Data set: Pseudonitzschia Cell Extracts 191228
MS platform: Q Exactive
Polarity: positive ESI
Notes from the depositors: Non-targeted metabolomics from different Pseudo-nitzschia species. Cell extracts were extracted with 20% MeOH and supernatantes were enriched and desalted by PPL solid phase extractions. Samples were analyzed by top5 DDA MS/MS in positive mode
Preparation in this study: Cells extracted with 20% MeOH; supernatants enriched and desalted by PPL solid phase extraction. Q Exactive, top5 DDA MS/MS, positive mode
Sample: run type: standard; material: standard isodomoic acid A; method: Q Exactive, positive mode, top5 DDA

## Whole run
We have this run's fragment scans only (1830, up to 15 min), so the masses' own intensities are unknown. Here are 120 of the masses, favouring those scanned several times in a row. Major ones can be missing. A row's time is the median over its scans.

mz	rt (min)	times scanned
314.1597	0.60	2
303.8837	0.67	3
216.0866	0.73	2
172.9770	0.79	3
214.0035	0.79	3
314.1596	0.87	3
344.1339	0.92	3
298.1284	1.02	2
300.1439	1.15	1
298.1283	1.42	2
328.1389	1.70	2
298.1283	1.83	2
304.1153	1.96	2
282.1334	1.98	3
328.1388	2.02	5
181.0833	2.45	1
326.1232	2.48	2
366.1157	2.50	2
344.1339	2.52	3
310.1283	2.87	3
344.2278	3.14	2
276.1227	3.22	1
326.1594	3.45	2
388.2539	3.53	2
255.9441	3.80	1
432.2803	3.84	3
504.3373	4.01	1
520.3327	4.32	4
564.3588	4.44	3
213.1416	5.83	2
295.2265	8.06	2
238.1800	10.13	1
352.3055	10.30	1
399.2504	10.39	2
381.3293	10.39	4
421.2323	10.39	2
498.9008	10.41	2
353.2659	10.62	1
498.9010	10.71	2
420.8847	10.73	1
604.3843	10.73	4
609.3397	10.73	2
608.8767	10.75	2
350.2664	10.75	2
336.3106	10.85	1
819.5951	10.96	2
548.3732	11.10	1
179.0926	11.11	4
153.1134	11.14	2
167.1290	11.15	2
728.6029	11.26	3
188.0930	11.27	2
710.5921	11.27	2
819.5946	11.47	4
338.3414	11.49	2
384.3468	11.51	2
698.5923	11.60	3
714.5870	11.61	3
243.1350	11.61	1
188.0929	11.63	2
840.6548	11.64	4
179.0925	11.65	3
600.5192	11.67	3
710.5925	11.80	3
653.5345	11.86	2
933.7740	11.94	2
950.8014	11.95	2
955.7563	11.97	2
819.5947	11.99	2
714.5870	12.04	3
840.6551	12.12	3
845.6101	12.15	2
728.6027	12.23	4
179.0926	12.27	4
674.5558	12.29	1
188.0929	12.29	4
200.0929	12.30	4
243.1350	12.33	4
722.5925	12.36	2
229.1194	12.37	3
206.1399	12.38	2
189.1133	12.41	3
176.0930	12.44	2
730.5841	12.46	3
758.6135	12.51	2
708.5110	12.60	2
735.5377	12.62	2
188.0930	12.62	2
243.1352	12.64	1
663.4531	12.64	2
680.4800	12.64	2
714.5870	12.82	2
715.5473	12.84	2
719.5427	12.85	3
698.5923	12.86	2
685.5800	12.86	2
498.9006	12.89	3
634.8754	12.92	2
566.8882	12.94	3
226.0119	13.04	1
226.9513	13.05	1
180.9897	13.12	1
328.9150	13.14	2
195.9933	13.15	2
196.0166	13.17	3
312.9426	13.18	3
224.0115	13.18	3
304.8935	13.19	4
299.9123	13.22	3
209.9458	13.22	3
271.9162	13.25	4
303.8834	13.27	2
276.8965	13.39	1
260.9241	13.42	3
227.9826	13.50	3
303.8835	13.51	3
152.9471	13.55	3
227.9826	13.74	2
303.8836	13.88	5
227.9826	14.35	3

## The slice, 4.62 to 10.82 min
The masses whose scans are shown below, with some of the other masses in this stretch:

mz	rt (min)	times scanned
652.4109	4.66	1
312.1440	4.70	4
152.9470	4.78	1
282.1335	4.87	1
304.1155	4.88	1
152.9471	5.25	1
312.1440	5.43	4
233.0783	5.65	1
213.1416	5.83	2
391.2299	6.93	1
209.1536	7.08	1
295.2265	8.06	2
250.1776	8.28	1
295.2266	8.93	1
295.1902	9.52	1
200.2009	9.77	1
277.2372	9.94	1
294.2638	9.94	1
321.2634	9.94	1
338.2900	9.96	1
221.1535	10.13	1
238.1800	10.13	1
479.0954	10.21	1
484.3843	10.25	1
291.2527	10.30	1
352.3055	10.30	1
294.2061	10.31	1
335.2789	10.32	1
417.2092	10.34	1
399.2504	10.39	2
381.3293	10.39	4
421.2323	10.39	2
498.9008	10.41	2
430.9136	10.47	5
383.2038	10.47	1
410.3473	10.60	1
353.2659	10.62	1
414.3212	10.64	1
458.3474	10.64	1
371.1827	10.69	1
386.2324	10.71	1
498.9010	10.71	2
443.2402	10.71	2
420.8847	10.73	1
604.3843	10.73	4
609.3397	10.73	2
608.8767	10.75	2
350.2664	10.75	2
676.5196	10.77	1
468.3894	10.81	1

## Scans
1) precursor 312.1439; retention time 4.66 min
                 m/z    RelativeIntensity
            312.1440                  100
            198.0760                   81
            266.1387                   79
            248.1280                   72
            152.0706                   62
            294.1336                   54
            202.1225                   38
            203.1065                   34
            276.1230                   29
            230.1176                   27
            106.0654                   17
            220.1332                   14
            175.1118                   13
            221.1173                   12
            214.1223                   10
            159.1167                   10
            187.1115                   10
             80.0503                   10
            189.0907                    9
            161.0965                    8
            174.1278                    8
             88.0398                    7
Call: [M+H]+ of C15H21NO6; a weak lead is Domoic acid, CC(=CC=CC(C)C(=O)O)C1CNC(C(=O)O)C1CC(=O)O or something close to it. Confidence 0.57.
Possible structures for C15H21NO6 [M+H]+ (probability):
- Domoic acid, CC(=CC=CC(C)C(=O)O)C1CNC(C(=O)O)C1CC(=O)O: 46%
- something else: 54%
Peak assignments:
- 312.1440 C15H22NO6+ (precursor)
- 294.1336 C15H20NO5+
- 276.1230 C15H18NO4+
- 266.1387 C14H20NO4+
- 248.1280 C14H18NO3+
- 230.1176 C14H16NO2+
- 221.1173 C13H17O3+
- 220.1332 C13H18NO2+
- 214.1223 C14H16NO+
- 203.1065 C13H15O2+
- 202.1225 C13H16NO+
- 198.0760 C9H12NO4+
- 189.0907 C12H13O2+
- 187.1115 C13H15O+
- 175.1118 C12H15O+
- 174.1278 C12H16N+
- 161.0965 C11H13O+
- 159.1167 C12H15+
- 152.0706 C8H10NO2+
- 106.0654 C7H8N+
- 88.0398 C3H6NO2+
- 80.0503 C5H6N+

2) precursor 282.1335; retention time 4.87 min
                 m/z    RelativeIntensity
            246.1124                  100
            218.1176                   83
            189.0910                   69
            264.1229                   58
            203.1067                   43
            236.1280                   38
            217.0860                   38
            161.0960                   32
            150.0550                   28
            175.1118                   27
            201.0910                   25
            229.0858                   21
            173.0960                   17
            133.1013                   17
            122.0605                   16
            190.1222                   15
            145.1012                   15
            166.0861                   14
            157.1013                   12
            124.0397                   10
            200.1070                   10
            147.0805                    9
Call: Ion C14H20NO5+, likely [M+H]+ of C14H19NO5; structure open. Confidence 0.85.
Peak assignments:
- 264.1229 C14H18NO4+
- 246.1124 C14H16NO3+
- 236.1280 C13H18NO3+
- 229.0858 C14H13O3+
- 218.1176 C13H16NO2+
- 217.0860 C13H13O3+
- 203.1067 C13H15O2+
- 201.0910 C13H13O2+
- 200.1070 C13H14NO+
- 190.1222 C12H16NO+
- 189.0910 C12H13O2+
- 175.1118 C12H15O+
- 173.0960 C12H13O+
- 166.0861 C9H12NO2+
- 161.0960 C11H13O+
- 157.1013 C12H13+
- 150.0550 C8H8NO2+
- 147.0805 C10H11O+
- 145.1012 C11H13+
- 133.1013 C10H13+
- 124.0397 C6H6NO2+
- 122.0605 C7H8NO+

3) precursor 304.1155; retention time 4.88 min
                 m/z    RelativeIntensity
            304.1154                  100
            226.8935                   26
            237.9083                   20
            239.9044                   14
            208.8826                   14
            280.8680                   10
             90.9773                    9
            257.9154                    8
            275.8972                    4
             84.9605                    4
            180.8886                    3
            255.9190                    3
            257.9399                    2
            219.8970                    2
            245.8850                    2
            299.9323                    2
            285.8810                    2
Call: Comes out with scan 2, and together they fit one molecule, C14H19NO5, as [M+H]+ there and [M+Na]+ here. The ion is then C14H19NNaO5+.

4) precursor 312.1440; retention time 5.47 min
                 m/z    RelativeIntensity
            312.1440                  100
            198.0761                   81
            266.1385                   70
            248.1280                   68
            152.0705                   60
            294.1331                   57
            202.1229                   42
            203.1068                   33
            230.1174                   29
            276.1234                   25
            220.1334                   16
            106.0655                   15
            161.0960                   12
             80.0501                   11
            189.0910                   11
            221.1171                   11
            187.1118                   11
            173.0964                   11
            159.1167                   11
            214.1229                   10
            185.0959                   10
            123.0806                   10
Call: [M+H]+ of C15H21NO6; a weak lead is Domoic acid, CC(=CC=CC(C)C(=O)O)C1CNC(C(=O)O)C1CC(=O)O or something close to it. Confidence 0.57.
Possible structures for C15H21NO6 [M+H]+ (probability):
- Domoic acid, CC(=CC=CC(C)C(=O)O)C1CNC(C(=O)O)C1CC(=O)O: 46%
- something else: 54%
Peak assignments:
- 312.1440 C15H22NO6+ (precursor)
- 276.1234 C15H18NO4+
- 266.1385 C14H20NO4+
- 248.1280 C14H18NO3+
- 230.1174 C14H16NO2+
- 221.1171 C13H17O3+
- 220.1334 C13H18NO2+
- 214.1229 C14H16NO+
- 203.1068 C13H15O2+
- 202.1229 C13H16NO+
- 198.0761 C9H12NO4+
- 189.0910 C12H13O2+
- 187.1118 C13H15O+
- 185.0959 C13H13O+
- 173.0964 C12H13O+
- 161.0960 C11H13O+
- 159.1167 C12H15+
- 152.0705 C8H10NO2+
- 123.0806 C8H11O+
- 106.0655 C7H8N+
- 80.0501 C5H6N+

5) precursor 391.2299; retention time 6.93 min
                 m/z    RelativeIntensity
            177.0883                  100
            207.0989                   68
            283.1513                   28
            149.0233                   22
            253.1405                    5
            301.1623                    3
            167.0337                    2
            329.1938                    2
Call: Putatively Hexa(methoxymethyl)melamine (C15H30N6O6, [M+H]+): COCN(COC)c1nc(N(COC)COC)nc(N(COC)COC)n1. Class: Organic nitrogen compounds / Organonitrogen compounds.
Peak assignments:
- 329.1938 C13H25N6O4+
- 301.1623 C11H21N6O4+
- 253.1405 C9H21N2O6+

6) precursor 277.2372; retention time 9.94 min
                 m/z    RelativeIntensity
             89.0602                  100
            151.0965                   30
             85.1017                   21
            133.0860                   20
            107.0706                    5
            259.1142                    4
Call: The ion is C15H33O4+. Confidence 1.00. Class: Organooxygen compounds.
Peak assignments:
- 151.0965 C6H15O4+
- 107.0706 C4H11O3+
- 85.1017 C6H13+

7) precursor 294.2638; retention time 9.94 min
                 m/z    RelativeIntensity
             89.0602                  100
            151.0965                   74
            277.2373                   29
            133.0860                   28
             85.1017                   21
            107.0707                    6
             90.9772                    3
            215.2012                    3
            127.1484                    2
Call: Ion C15H36NO4+, likely [M+NH4]+ of C15H32O4; structure open. Confidence 0.99. Class: Organooxygen compounds.
Possible structures for C15H32O4 [M+NH4]+ (probability):
- 2-[2-(2-nonoxyethoxy)ethoxy]ethanol, CCCCCCCCCOCCOCCOCCO: 45%
- 2-[2-[2-(7-methyloctoxy)ethoxy]ethoxy]ethanol, CC(C)CCCCCCOCCOCCOCCO: 4%
- something else: 51%
Peak assignments:
- 277.2373 C15H33O4+
- 151.0965 C6H15O4+
- 107.0707 C4H11O3+
- 85.1017 C6H13+

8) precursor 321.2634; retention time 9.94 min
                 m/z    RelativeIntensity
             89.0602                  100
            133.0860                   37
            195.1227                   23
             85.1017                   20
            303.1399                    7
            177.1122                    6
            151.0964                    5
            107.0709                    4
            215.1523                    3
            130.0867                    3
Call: Ion C17H37O5+, likely [M+H]+ of C17H36O5; structure open. Confidence 1.00. Class: Organooxygen compounds.
Possible structures for C17H36O5 [M+H]+ (probability):
- 2-[2-[2-(2-nonoxyethoxy)ethoxy]ethoxy]ethanol, CCCCCCCCCOCCOCCOCCOCCO: 49%
- 2-[2-[2-[2-(7-methyloctoxy)ethoxy]ethoxy]ethoxy]ethanol, CC(C)CCCCCCOCCOCCOCCOCCO: 4%
- 2-[2-[2-[2-(2-methyloctoxy)ethoxy]ethoxy]ethoxy]ethanol, CCCCCCC(C)COCCOCCOCCOCCO: 4%
- 2-[2-[2-[2-(3-methyloctoxy)ethoxy]ethoxy]ethoxy]ethanol, CCCCCC(C)CCOCCOCCOCCOCCO: 4%
- 2-[2-[2-[2-(6-methyloctoxy)ethoxy]ethoxy]ethoxy]ethanol, CCC(C)CCCCCOCCOCCOCCOCCO: 3%
- something else: 36%
Peak assignments:
- 195.1227 C8H19O5+
- 151.0964 C6H15O4+
- 85.1017 C6H13+

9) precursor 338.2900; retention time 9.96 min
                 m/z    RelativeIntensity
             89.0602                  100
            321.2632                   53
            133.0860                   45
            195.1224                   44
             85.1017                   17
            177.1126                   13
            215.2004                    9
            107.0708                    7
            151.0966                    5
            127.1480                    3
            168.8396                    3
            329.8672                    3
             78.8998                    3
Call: Appears at about the same time as scan 8, and the two masses fit one molecule, C17H36O5, as [M+H]+ there and [M+NH4]+ here. The ion is then C17H40NO5+.
Possible structures for C17H36O5 [M+NH4]+ (probability):
- 2-[2-[2-(2-nonoxyethoxy)ethoxy]ethoxy]ethanol, CCCCCCCCCOCCOCCOCCOCCO: 34%
- 2-[2-[2-[2-(7-methyloctoxy)ethoxy]ethoxy]ethoxy]ethanol, CC(C)CCCCCCOCCOCCOCCOCCO: 6%
- something else: 60%
Peak assignments:
- 195.1224 C8H19O5+
- 151.0966 C6H15O4+
- 107.0708 C4H11O3+
- 85.1017 C6H13+

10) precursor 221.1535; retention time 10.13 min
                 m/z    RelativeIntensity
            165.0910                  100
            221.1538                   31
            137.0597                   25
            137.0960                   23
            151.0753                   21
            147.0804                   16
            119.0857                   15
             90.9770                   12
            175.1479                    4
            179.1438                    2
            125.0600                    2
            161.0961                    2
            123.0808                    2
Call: The ion is C14H21O2+. Confidence 1.00.
Peak assignments:
- 221.1538 C14H21O2+ (precursor)
- 165.0910 C10H13O2+
- 151.0753 C9H11O2+
- 147.0804 C10H11O+
- 137.0960 C9H13O+
- 137.0597 C8H9O2+
- 119.0857 C9H11+

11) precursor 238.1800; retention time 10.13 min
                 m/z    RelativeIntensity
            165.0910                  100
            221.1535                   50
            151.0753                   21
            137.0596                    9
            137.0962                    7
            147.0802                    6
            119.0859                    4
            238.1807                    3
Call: The ion is C14H24NO2+. Confidence 1.00.
Peak assignments:
- 238.1807 C14H24NO2+ (precursor)
- 221.1535 C14H21O2+
- 165.0910 C10H13O2+
- 151.0753 C9H11O2+
- 137.0962 C9H13O+
- 137.0596 C8H9O2+

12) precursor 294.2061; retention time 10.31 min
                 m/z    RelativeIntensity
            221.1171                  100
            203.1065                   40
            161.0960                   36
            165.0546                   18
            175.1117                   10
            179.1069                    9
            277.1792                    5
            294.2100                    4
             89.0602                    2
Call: The ion is C17H28NO3+. Confidence 1.00. Class: Benzene and substituted derivatives.
Peak assignments:
- 294.2100 C17H28NO3+ (precursor)
- 221.1171 C13H17O3+
- 179.1069 C11H15O2+
- 175.1117 C12H15O+
- 165.0546 C9H9O3+
- 161.0960 C11H13O+

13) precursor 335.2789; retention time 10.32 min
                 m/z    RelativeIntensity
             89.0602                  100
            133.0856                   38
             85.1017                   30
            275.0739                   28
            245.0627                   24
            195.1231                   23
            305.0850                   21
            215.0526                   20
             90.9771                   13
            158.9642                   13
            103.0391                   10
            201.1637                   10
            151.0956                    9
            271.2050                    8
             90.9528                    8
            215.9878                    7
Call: Ion C18H39O5+, likely [M+H]+ of C18H38O5; structure open. Confidence 0.98. Class: Organooxygen compounds.
Possible structures for C18H38O5 [M+H]+ (probability):
- 2-[2-[2-(2-decoxyethoxy)ethoxy]ethoxy]ethanol, CCCCCCCCCCOCCOCCOCCOCCO: 45%
- 2-[2-[2-[2-(3-methylnonoxy)ethoxy]ethoxy]ethoxy]ethanol, CCCCCCC(C)CCOCCOCCOCCOCCO: 4%
- something else: 51%
Peak assignments:
- 195.1231 C8H19O5+
- 103.0391 C4H7O3+
- 85.1017 C6H13+

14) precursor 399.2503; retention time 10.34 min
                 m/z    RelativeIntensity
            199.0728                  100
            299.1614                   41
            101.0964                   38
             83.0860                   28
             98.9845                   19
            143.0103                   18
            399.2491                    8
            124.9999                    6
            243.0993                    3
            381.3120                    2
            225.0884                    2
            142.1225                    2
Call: The ion is C18H40O7P+. Confidence 1.00. Class: Organic phosphoric acids and derivatives.
Peak assignments:
- 399.2491 C18H40O7P+ (precursor)
- 199.0728 C6H16O5P+
- 143.0103 C2H8O5P+
- 124.9999 C2H6O4P+
- 101.0964 C6H13O+
- 98.9845 H4O4P+
- 83.0860 C6H11+

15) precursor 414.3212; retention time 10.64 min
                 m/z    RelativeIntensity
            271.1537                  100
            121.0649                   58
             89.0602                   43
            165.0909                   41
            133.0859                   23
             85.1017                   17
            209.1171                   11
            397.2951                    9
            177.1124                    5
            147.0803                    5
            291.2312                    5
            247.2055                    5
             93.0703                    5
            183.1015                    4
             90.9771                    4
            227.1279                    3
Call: The ion is C23H44NO5+. Confidence 1.00.
Peak assignments:
- 397.2951 C23H41O5+
- 209.1171 C12H17O3+
- 183.1015 C10H15O3+
- 165.0909 C10H13O2+
- 147.0803 C10H11O+
- 121.0649 C8H9O+
- 93.0703 C7H9+
- 85.1017 C6H13+

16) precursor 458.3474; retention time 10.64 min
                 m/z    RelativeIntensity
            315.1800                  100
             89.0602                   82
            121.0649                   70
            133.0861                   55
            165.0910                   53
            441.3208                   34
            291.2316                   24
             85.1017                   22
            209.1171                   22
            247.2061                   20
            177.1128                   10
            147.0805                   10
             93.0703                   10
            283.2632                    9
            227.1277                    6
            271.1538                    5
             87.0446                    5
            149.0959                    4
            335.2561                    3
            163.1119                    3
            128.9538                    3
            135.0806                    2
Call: The ion is C25H48NO6+. Confidence 1.00. Class: Benzene and substituted derivatives.
Peak assignments:
- 283.2632 C18H35O2+
- 271.1538 C14H23O5+
- 247.2061 C17H27O+
- 227.1277 C12H19O4+
- 209.1171 C12H17O3+
- 165.0910 C10H13O2+
- 147.0805 C10H11O+
- 121.0649 C8H9O+
- 93.0703 C7H9+
- 87.0446 C4H7O2+
- 85.1017 C6H13+

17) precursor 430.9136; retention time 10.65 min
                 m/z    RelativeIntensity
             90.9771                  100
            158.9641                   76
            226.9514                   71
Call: Reads as salt cluster ion. Confidence 0.84.

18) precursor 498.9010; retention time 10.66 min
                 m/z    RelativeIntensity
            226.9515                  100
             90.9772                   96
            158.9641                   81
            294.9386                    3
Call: Reads as salt cluster ion. Confidence 0.96.

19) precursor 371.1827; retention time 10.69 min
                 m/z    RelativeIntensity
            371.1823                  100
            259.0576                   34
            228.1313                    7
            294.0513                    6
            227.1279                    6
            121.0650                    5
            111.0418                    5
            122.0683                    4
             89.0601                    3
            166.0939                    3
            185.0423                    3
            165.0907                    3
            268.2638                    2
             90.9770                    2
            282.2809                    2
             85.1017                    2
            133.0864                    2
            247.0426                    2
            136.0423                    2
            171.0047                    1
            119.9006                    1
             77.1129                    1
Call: Best ion formula, uncertain: C20H28NaO5+. Confidence 0.59.
Peak assignments:
- 371.1823 C20H28NaO5+ (precursor)
- 259.0576 C12H12NaO5+
- 227.1279 C12H19O4+
- 185.0423 C6H10NaO5+
- 165.0907 C10H13O2+
- 121.0650 C8H9O+
- 111.0418 C4H8NaO2+
- 85.1017 C6H13+

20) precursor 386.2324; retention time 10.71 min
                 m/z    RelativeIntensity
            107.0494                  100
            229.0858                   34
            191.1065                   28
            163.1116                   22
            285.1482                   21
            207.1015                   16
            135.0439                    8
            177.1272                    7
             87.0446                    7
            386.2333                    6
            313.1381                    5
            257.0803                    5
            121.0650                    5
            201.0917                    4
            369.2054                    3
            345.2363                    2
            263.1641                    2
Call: Ion C23H32NO4+, likely [M+NH4]+ of C23H28O4; structure open. Confidence 0.82.
Peak assignments:
- 386.2333 C23H32NO4+ (precursor)
- 229.0858 C14H13O3+
- 207.1015 C12H15O3+
- 201.0917 C13H13O2+
- 191.1065 C12H15O2+
- 177.1272 C12H17O+
- 163.1116 C11H15O+
- 135.0439 C8H7O2+
- 121.0650 C8H9O+
- 107.0494 C7H7O+
- 87.0446 C4H7O2+

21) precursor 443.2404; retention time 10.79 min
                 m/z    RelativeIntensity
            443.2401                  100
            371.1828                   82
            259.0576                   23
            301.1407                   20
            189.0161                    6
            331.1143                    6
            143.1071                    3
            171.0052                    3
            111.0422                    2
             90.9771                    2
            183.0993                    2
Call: Ion C24H36NaO6+, likely [M+Na]+ of C24H36O6; structure open.

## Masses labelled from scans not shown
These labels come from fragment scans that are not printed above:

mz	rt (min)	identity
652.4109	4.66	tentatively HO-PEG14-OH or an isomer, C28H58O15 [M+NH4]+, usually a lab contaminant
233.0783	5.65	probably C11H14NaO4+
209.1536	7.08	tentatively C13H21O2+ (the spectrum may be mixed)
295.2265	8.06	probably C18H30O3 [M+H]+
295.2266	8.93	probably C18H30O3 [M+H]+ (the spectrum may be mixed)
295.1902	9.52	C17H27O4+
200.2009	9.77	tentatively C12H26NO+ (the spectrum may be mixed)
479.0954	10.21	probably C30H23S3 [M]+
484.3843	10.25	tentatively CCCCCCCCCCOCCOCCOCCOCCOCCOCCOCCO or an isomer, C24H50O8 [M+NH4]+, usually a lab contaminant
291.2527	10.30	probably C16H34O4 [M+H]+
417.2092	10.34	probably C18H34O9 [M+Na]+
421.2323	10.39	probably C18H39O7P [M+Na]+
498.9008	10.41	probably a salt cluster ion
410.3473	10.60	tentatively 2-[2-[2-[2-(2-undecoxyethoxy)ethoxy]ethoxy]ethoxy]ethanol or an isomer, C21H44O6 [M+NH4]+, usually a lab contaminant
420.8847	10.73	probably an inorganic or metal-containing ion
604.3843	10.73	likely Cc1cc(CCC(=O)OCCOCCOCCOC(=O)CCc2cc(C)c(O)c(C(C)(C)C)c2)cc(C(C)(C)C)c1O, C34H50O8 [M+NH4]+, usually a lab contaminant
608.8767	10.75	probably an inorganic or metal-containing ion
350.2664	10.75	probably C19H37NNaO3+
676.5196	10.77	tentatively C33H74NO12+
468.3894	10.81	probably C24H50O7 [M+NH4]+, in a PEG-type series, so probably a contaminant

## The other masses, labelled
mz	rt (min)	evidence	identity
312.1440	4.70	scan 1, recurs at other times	tentatively Domoic acid or an isomer, C15H21NO6 [M+H]+ (perhaps background, or a peak's tail)
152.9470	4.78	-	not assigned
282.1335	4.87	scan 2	probably C14H19NO5 [M+H]+
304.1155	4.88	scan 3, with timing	probably [M+Na]+ of the molecule that gives 282.1335 (C14H19NO5)
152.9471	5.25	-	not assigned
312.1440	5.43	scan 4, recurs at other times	tentatively Domoic acid or an isomer, C15H21NO6 [M+H]+ (perhaps background, or a peak's tail)
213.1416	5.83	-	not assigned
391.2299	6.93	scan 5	putatively Hexa(methoxymethyl)melamine, C15H30N6O6 [M+H]+, usually a lab contaminant
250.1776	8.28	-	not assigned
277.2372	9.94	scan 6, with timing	probably [M+H]+ of the molecule that gives 294.2638 (C15H32O4)
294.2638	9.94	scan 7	probably C15H32O4 [M+NH4]+
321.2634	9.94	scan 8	probably C17H36O5 [M+H]+
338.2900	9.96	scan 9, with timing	probably [M+NH4]+ of the molecule that gives 321.2634 (C17H36O5)
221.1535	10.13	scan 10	C14H21O2+
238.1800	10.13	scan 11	C14H24NO2+
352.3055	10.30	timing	probably [M+NH4]+ of the molecule that gives 335.2789 (C18H38O5)
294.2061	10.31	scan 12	C17H28NO3+
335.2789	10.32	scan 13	probably C18H38O5 [M+H]+
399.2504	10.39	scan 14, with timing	probably [M+H]+ of the molecule that gives 421.2323 (C18H39O7P)
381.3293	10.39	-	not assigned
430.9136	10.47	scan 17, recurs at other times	probably a salt cluster ion (perhaps background, or a peak's tail)
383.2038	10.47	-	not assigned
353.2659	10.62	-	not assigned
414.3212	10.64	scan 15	C23H44NO5+
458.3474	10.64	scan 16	C25H48NO6+
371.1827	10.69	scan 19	tentatively C20H28NaO5+
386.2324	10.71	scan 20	probably C23H28O4 [M+NH4]+
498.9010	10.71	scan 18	probably a salt cluster ion
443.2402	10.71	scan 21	probably C24H36O6 [M+Na]+
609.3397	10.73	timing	probably [M+Na]+ of the molecule that gives 604.3843 (C34H50O8), usually a lab contaminant

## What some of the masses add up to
- At 4.87 min, 2 masses probably come from one molecule, C14H19NO5: 282.1335 [M+H]+ and 304.1155 [M+Na]+.
- At 9.94 min, 2 masses probably come from one molecule, C15H32O4: 294.2638 [M+NH4]+ and 277.2372 [M+H]+.
- At 9.94 min, 2 masses probably come from one molecule, C17H36O5: 321.2634 [M+H]+ and 338.2900 [M+NH4]+.
- At 10.32 min, 2 masses probably come from one molecule, C18H38O5: 335.2789 [M+H]+ and 352.3055 [M+NH4]+.
- At 10.39 min, 2 masses probably come from one molecule, C18H39O7P: 421.2323 [M+Na]+ and 399.2504 [M+H]+.
- At 10.73 min, 2 masses probably come from one molecule, likely Cc1cc(CCC(=O)OCCOCCOCCOC(=O)CCc2cc(C)c(O)c(C(C)(C)C)c2)cc(C(C)(C)C)c1O (C34H50O8), usually a lab contaminant: 604.3843 [M+NH4]+ and 609.3397 [M+Na]+.